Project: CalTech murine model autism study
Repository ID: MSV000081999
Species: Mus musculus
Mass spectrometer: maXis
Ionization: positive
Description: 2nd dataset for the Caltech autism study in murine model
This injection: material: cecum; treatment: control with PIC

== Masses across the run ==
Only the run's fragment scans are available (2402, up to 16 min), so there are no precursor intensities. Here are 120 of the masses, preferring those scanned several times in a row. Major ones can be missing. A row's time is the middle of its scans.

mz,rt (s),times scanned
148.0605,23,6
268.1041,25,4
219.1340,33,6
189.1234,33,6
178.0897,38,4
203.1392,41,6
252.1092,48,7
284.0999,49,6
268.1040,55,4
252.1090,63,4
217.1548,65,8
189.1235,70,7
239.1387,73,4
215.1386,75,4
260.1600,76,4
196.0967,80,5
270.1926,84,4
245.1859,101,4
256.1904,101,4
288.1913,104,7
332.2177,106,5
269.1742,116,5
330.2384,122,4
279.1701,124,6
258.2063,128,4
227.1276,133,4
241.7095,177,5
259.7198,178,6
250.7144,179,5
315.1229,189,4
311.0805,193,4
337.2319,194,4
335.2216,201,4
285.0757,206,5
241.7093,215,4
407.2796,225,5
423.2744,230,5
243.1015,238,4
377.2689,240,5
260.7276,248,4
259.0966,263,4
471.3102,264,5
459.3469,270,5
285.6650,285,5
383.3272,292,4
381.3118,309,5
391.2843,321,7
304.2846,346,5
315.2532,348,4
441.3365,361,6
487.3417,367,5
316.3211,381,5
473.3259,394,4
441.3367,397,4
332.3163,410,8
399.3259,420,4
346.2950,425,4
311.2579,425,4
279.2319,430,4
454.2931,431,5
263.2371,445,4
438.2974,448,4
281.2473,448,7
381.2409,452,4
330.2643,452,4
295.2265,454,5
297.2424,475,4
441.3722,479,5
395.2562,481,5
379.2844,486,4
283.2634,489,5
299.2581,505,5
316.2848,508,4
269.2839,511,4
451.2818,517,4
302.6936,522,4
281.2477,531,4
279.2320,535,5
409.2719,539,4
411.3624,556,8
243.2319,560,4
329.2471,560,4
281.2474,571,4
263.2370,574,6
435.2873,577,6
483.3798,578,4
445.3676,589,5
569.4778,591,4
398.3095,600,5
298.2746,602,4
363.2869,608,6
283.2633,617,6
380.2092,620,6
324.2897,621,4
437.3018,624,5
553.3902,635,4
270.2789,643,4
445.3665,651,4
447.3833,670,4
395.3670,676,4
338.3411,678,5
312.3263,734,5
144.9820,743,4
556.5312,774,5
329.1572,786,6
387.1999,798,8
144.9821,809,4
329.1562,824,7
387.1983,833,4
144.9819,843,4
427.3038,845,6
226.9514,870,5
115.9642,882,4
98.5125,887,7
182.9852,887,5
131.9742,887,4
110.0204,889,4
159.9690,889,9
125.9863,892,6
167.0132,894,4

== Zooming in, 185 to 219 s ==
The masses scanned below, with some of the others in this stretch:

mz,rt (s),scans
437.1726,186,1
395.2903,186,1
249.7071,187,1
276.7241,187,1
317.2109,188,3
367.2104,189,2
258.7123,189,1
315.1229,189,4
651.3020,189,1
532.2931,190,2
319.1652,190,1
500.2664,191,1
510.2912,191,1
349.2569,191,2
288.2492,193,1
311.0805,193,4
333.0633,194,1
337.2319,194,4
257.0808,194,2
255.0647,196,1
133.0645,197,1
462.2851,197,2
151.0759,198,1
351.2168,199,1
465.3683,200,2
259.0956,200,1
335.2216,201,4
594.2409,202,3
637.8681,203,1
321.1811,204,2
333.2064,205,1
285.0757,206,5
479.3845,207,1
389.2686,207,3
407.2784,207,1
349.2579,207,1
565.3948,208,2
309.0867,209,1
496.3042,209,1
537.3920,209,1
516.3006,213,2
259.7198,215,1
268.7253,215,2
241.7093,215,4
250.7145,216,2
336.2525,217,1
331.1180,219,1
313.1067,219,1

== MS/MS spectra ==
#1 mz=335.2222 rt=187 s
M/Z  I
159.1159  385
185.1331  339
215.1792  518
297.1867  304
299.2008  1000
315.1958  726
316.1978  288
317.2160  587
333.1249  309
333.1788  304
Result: Composition C20H31O4+; not identified further.

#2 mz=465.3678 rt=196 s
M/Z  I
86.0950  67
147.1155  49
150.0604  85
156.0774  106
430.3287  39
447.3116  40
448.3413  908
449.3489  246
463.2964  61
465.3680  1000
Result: Ion formula probably C27H49N2O4+. (p = 0.78). Class: Steroids and steroid derivatives. This scan alone may not settle the call.
Assigned peaks:
147.1155 = C11H15+
430.3287 = C27H44NO3+ (H2O + NH3 lost)
448.3413 = C27H46NO4+ (NH3 lost)
465.3680 = C27H49N2O4+ precursor
Chance of each structure for C27H48N2O4 [M+H]+:
11% CC(CCC(=O)NCCCN)C1CCC2C3C(O)C(O)C4CC(O)CCC4(C)C3CCC12C (in silico)
3% CC(CCC(=O)NCCCN)C1C(O)CC2C3C(O)CC4CC(O)CCC4(C)C3CCC21C (in silico)
86% other

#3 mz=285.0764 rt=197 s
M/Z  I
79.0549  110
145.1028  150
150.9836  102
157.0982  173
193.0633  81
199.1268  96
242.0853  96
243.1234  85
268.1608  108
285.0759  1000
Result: Ion formula probably C16H13O5+. This scan alone may not settle the call.

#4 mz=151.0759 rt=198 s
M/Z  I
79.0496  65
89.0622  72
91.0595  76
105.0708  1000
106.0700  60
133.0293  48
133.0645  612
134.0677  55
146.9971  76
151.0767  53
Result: Ion formula probably C9H11O2+. Another ion of the same compound would help confirm this. (p = 0.71).
Assigned peaks:
105.0708 = C8H9+ (CH2O2 lost)
133.0645 = C9H9O+ (H2O lost)
151.0767 = C9H11O2+ precursor

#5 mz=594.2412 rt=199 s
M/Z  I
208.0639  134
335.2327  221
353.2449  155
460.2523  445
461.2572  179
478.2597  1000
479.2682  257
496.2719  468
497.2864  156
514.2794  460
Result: Ion formula probably C26H44NO10S2+. (p = 0.76).
Assigned peaks:
208.0639 = C7H14NO4S+
353.2449 = C24H33O2+
479.2682 = C23H43O8S+
496.2719 = C26H42NO6S+ (H2O4S lost)
514.2794 = C26H44NO7S+ (SO3 lost)
Chance of each structure for C26H43NO10S2 [M+H]+:
14% Taurocholenate sulfate, CC(C=CC(=O)NCCS(=O)(=O)O)C1CCC2C3C(O)CC4CC(OS(=O)(=O)O)CCC4(C)C3CC(O)C12C
9% CC(CCC(=O)NCCS(=O)(=O)O)C1CCC2C3C(O)C=C4CC(OS(=O)(=O)O)CCC4(C)C3CC(O)C12C
3% CC(CCC(=O)NCCS(=O)(=O)O)C1CCC2C3C(=O)CC4CC(OS(=O)(=O)O)CCC4(C)C3CC(O)C12C (in silico)
74% other

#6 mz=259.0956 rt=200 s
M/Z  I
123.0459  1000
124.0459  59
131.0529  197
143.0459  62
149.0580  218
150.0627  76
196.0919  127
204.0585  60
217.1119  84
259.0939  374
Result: Ion formula probably C15H15O4+. Some main peaks are unassigned, so the spectrum may be mixed.

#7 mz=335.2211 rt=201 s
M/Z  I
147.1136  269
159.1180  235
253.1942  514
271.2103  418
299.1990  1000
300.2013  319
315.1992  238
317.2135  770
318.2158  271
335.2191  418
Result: Precursor loses 2 H2O to 299.1990. Small ions: 159.1180 C12H15+.

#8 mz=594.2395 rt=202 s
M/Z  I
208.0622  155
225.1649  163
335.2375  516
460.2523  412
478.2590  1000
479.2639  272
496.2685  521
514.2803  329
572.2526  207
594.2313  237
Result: Ion formula probably C26H44NO10S2+. (p = 0.63).
Assigned peaks:
208.0622 = C7H14NO4S+
225.1649 = C17H21+
514.2803 = C26H44NO7S+ (SO3 lost)
Chance of each structure for C26H43NO10S2 [M+H]+:
18% Taurocholenate sulfate, CC(C=CC(=O)NCCS(=O)(=O)O)C1CCC2C3C(O)CC4CC(OS(=O)(=O)O)CCC4(C)C3CC(O)C12C
13% CC(CCC(=O)NCCS(=O)(=O)O)C1CCC2C3C(O)C=C4CC(OS(=O)(=O)O)CCC4(C)C3CC(O)C12C
69% other

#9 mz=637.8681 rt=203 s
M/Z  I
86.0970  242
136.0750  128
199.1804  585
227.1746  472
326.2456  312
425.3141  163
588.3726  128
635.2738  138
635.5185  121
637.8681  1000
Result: Small ions: 86.0970 C5H12N+. Possible markers: 86.0970 (leucine or isoleucine immonium).

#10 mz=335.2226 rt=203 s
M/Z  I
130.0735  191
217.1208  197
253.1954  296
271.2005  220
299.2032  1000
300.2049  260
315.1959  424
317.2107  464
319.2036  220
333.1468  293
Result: Ion C20H31O4+, likely [M+H]+ of C20H30O4; structure open. Some main peaks are unassigned, so the spectrum may be mixed.

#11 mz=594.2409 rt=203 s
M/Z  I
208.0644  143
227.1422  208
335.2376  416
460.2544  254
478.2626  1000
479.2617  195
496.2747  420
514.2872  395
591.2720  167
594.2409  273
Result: Ion C26H44NO10S2+, likely [M+H]+ of C26H43NO10S2; structure open. (p = 0.80).
Assigned peaks:
208.0644 = C7H14NO4S+
227.1422 = C16H19O+
479.2617 = C26H39O8+
496.2747 = C26H42NO6S+ (H2O4S lost)
514.2872 = C26H44NO7S+ (SO3 lost)
594.2409 = C26H44NO10S2+ precursor

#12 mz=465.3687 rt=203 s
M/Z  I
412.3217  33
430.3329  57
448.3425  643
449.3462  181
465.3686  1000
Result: Ion C27H49N2O4+, likely [M+H]+ of C27H48N2O4; structure open. (p = 0.76).
Assigned peaks:
412.3217 = C27H42NO2+ (2 H2O + NH3 lost)
430.3329 = C27H44NO3+ (H2O + NH3 lost)
448.3425 = C27H46NO4+ (NH3 lost)
465.3686 = C27H49N2O4+ precursor
Chance of each structure for C27H48N2O4 [M+H]+:
15% CC(CCC(=O)NCCCN)C1CCC2C3C(O)C(O)C4CC(O)CCC4(C)C3CCC12C (in silico)
4% CC(CCC(=O)NCCCN)C1C(O)CC2C3C(O)CC4CC(O)CCC4(C)C3CCC21C (in silico)
81% other

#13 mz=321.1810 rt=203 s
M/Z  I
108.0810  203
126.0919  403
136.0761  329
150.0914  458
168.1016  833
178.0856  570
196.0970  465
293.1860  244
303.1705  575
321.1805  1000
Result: Ion C17H25N2O4+, likely [M+H]+ of C17H24N2O4; structure open. (p = 0.90).
Assigned peaks:
108.0810 = C7H10N+
126.0919 = C7H12NO+
136.0761 = C8H10NO+
150.0914 = C9H12NO+
168.1016 = C9H14NO2+
178.0856 = C10H12NO2+
196.0970 = C10H14NO3+
293.1860 = C16H25N2O3+ (CO lost)
303.1705 = C17H23N2O3+ (H2O lost)
321.1805 = C17H25N2O4+ precursor

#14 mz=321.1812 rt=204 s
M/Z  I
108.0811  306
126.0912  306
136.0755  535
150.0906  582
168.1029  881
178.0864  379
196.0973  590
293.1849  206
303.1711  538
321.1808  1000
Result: Ion C17H25N2O4+, likely [M+H]+ of C17H24N2O4; structure open. (p = 0.88).
Assigned peaks:
108.0811 = C7H10N+
126.0912 = C7H12NO+
136.0755 = C8H10NO+
150.0906 = C9H12NO+
168.1029 = C9H14NO2+
178.0864 = C10H12NO2+
196.0973 = C10H14NO3+
293.1849 = C16H25N2O3+ (CO lost)
303.1711 = C17H23N2O3+ (H2O lost)
321.1808 = C17H25N2O4+ precursor

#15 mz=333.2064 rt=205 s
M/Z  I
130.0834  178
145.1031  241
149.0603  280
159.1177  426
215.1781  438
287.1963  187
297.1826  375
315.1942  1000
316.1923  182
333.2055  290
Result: Ion C20H29O4+, likely [M+H]+ of C20H28O4; structure open. (p = 0.75).
Assigned peaks:
149.0603 = C9H9O2+
159.1177 = C12H15+
215.1781 = C16H23+
297.1826 = C20H25O2+ (2 H2O lost)
315.1942 = C20H27O3+ (H2O lost)
333.2055 = C20H29O4+ precursor

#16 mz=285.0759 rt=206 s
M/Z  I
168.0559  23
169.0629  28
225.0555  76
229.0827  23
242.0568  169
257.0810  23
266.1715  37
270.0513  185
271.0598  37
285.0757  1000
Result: Ion C16H13O5+, likely [M+H]+ of C16H12O5; structure open. (p = 0.85).
Assigned peaks:
225.0555 = C14H9O3+ (C2H4O2 lost)
257.0810 = C15H13O4+ (CO lost)
271.0598 = C15H11O5+ (CH2 lost)
285.0757 = C16H13O5+ precursor

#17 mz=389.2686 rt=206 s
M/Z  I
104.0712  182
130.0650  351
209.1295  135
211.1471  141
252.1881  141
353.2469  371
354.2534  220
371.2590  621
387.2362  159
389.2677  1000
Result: Ion formula probably C24H37O4+.

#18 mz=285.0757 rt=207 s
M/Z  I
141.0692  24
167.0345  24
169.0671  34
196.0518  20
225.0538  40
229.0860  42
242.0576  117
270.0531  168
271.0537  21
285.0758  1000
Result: Composition C16H13O5+; not identified further. (p = 1.00).
Assigned peaks:
141.0692 = C11H9+
167.0345 = C8H7O4+
225.0538 = C14H9O3+ (C2H4O2 lost)
229.0860 = C14H13O3+ (C2O2 lost)
285.0758 = C16H13O5+ precursor
Chance of each structure for C16H12O5 [M+H]+:
6% Prunetin, COc1cc(O)c2c(=O)c(-c3ccc(O)cc3)coc2c1
4% Glycitein, COc1cc2c(=O)c(-c3ccc(O)cc3)coc2cc1O
90% other

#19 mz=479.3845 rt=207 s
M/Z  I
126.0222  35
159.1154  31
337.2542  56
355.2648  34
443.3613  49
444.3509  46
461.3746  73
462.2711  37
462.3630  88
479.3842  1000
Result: Ion C28H51N2O4+, likely [M+H]+ of C28H50N2O4; structure open.

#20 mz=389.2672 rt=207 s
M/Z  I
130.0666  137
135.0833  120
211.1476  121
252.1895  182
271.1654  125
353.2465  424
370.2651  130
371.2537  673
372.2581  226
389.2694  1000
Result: Ion formula probably C24H37O4+.

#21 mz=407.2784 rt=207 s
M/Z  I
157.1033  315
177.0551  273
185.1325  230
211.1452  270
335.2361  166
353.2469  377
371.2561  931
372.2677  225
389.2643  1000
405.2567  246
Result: Ion C24H39O5+, likely [M+H]+ of C24H38O5; structure open.

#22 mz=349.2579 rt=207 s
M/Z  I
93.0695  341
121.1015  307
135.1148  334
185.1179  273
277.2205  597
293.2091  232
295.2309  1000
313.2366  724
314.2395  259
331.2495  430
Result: Ion formula probably C18H37O6+. Some main peaks are unassigned, so the spectrum may be mixed.

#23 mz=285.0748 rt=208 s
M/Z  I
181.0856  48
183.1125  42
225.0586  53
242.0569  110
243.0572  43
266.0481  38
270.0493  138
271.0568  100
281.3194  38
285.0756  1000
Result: Ion C16H13O5+, likely [M+H]+ of C16H12O5; structure open.

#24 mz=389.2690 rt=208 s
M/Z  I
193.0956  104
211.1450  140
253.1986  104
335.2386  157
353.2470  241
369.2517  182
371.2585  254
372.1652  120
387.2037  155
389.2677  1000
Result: Composition C24H37O4+; not identified further.

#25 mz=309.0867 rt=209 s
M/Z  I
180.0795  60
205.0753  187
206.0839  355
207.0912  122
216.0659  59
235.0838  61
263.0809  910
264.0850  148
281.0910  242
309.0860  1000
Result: [M+H]+ of C17H12N2O4; best candidate, uncertain: Flazin, O=C(O)c1cc2c([nH]c3ccccc32)c(-c2ccc(CO)o2)n1. (p = 0.51).
Assigned peaks:
180.0795 = C13H10N+
205.0753 = C14H9N2+
207.0912 = C14H11N2+
216.0659 = C12H10NO3+ (C5H3NO lost)
263.0809 = C16H11N2O2+ (CH2O2 lost)
281.0910 = C16H13N2O3+ (CO lost)
309.0860 = C17H13N2O4+ precursor
Chance of each structure for C17H12N2O4 [M+H]+:
51% Flazin, O=C(O)c1cc2c([nH]c3ccccc32)c(-c2ccc(CO)o2)n1
3% O=C1c2ncccc2-c2[nH]c(=O)c3cc(CO)c(CO)cc3c21
46% other

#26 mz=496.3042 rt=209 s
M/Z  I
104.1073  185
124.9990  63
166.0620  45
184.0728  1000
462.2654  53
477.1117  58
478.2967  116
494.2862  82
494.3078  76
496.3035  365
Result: Tentatively the lipid PC 15:0 (C23H46NO8P, [M+H]+). (p = 0.58).
Assigned peaks:
104.1073 = C5H14NO+
124.9990 = C2H6O4P+
166.0620 = C5H13NO3P+
184.0728 = C5H15NO4P+
496.3035 = C23H47NO8P+ precursor

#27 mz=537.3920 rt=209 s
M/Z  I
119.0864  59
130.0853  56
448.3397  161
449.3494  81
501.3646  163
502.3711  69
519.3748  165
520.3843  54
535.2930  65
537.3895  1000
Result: Ion C30H53N2O6+, likely [M+H]+ of C30H52N2O6; structure open. This scan alone may not settle the call. (p = 0.81).
Assigned peaks:
119.0864 = C9H11+
130.0853 = C6H12NO2+
448.3397 = C27H46NO4+ (C3H7NO2 lost)
501.3646 = C30H49N2O4+ (2 H2O lost)
519.3748 = C30H51N2O5+ (H2O lost)
537.3895 = C30H53N2O6+ precursor

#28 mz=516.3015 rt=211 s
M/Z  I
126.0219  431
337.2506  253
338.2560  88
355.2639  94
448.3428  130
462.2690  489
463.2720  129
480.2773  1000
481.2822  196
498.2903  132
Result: C26H45NO7S, [M+H]+: taurohyocholic acid or an isomer (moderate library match). C1CC2(C)C(C(C)CCC(=O)NCCS(=O)(=O)O)CCC2C2C(O)C(O)C3CC(O)CCC3(C)C12.
Assigned peaks:
126.0219 = C2H8NO3S+
337.2506 = C24H33O+
462.2690 = C26H40NO4S+ (3 H2O lost)
480.2773 = C26H42NO5S+ (2 H2O lost)

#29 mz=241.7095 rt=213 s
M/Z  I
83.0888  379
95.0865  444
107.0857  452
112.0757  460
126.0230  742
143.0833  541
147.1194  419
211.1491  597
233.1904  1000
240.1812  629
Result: Not annotated.

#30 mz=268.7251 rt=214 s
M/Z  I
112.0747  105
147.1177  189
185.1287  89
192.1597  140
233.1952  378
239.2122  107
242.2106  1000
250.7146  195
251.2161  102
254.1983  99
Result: Precursor loses H2O to 250.7146.

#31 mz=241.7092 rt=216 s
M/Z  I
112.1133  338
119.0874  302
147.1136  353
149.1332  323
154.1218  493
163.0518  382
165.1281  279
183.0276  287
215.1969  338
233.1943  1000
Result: Unknown.

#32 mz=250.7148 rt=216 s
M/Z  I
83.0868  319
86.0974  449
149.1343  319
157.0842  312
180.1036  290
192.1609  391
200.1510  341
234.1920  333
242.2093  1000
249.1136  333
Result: Not annotated.

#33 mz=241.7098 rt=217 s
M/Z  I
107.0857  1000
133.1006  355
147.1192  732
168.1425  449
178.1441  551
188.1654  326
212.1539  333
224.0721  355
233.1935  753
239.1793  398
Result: No annotation.

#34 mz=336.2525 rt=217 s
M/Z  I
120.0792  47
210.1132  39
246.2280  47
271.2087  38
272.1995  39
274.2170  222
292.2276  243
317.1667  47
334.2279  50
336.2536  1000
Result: Ion formula probably C20H34NO3+.

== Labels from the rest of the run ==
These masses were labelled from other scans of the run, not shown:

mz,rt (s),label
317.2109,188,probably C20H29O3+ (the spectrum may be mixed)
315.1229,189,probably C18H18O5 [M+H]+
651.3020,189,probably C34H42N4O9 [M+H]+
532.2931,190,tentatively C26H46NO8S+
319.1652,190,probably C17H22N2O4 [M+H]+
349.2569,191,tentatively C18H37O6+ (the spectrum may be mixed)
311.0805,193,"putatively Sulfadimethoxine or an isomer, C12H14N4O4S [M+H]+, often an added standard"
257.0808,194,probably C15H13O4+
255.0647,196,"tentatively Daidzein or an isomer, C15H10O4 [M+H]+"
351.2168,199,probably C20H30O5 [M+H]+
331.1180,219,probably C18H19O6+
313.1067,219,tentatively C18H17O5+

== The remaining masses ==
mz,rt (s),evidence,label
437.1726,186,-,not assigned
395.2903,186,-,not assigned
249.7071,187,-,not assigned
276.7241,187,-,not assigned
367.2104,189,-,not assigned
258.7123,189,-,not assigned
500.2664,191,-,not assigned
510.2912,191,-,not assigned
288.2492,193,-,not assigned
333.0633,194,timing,"probably [M+Na]+ of the molecule that gives 311.0805 (putatively Sulfadimethoxine or an isomer), often an added standard"
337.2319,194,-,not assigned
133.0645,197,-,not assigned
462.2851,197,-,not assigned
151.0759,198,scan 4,tentatively C9H11O2+
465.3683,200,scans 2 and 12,probably C27H48N2O4 [M+H]+
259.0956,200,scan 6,tentatively C15H15O4+ (the spectrum may be mixed)
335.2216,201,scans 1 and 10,probably C20H30O4 [M+H]+ (the spectrum may be mixed)
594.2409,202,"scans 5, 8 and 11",probably C26H43NO10S2 [M+H]+
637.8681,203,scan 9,not assigned
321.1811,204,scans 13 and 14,probably C17H24N2O4 [M+H]+
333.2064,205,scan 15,probably C20H28O4 [M+H]+
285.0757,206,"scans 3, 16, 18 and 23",probably C16H12O5 [M+H]+
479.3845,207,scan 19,probably C28H50N2O4 [M+H]+
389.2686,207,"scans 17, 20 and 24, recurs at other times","tentatively C24H37O4+ (perhaps background, or a peak's tail)"
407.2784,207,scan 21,probably C24H38O5 [M+H]+
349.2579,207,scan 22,tentatively C18H37O6+ (the spectrum may be mixed)
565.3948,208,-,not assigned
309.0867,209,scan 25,"tentatively Flazin, C17H12N2O4 [M+H]+"
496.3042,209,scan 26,"tentatively PC 15:0, C23H46NO8P [M+H]+"
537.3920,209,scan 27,probably C30H52N2O6 [M+H]+
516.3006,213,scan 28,"tentatively taurohyocholic acid or an isomer, C26H45NO7S [M+H]+"
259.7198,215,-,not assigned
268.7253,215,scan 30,not assigned
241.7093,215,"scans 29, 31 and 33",not assigned
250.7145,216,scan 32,not assigned
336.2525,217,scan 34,tentatively C20H34NO3+

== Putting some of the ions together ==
- At 193 s, 2 masses probably come from one molecule, putatively Sulfadimethoxine or an isomer (C12H14N4O4S), often an added standard: 311.0805 [M+H]+ and 333.0633 [M+Na]+.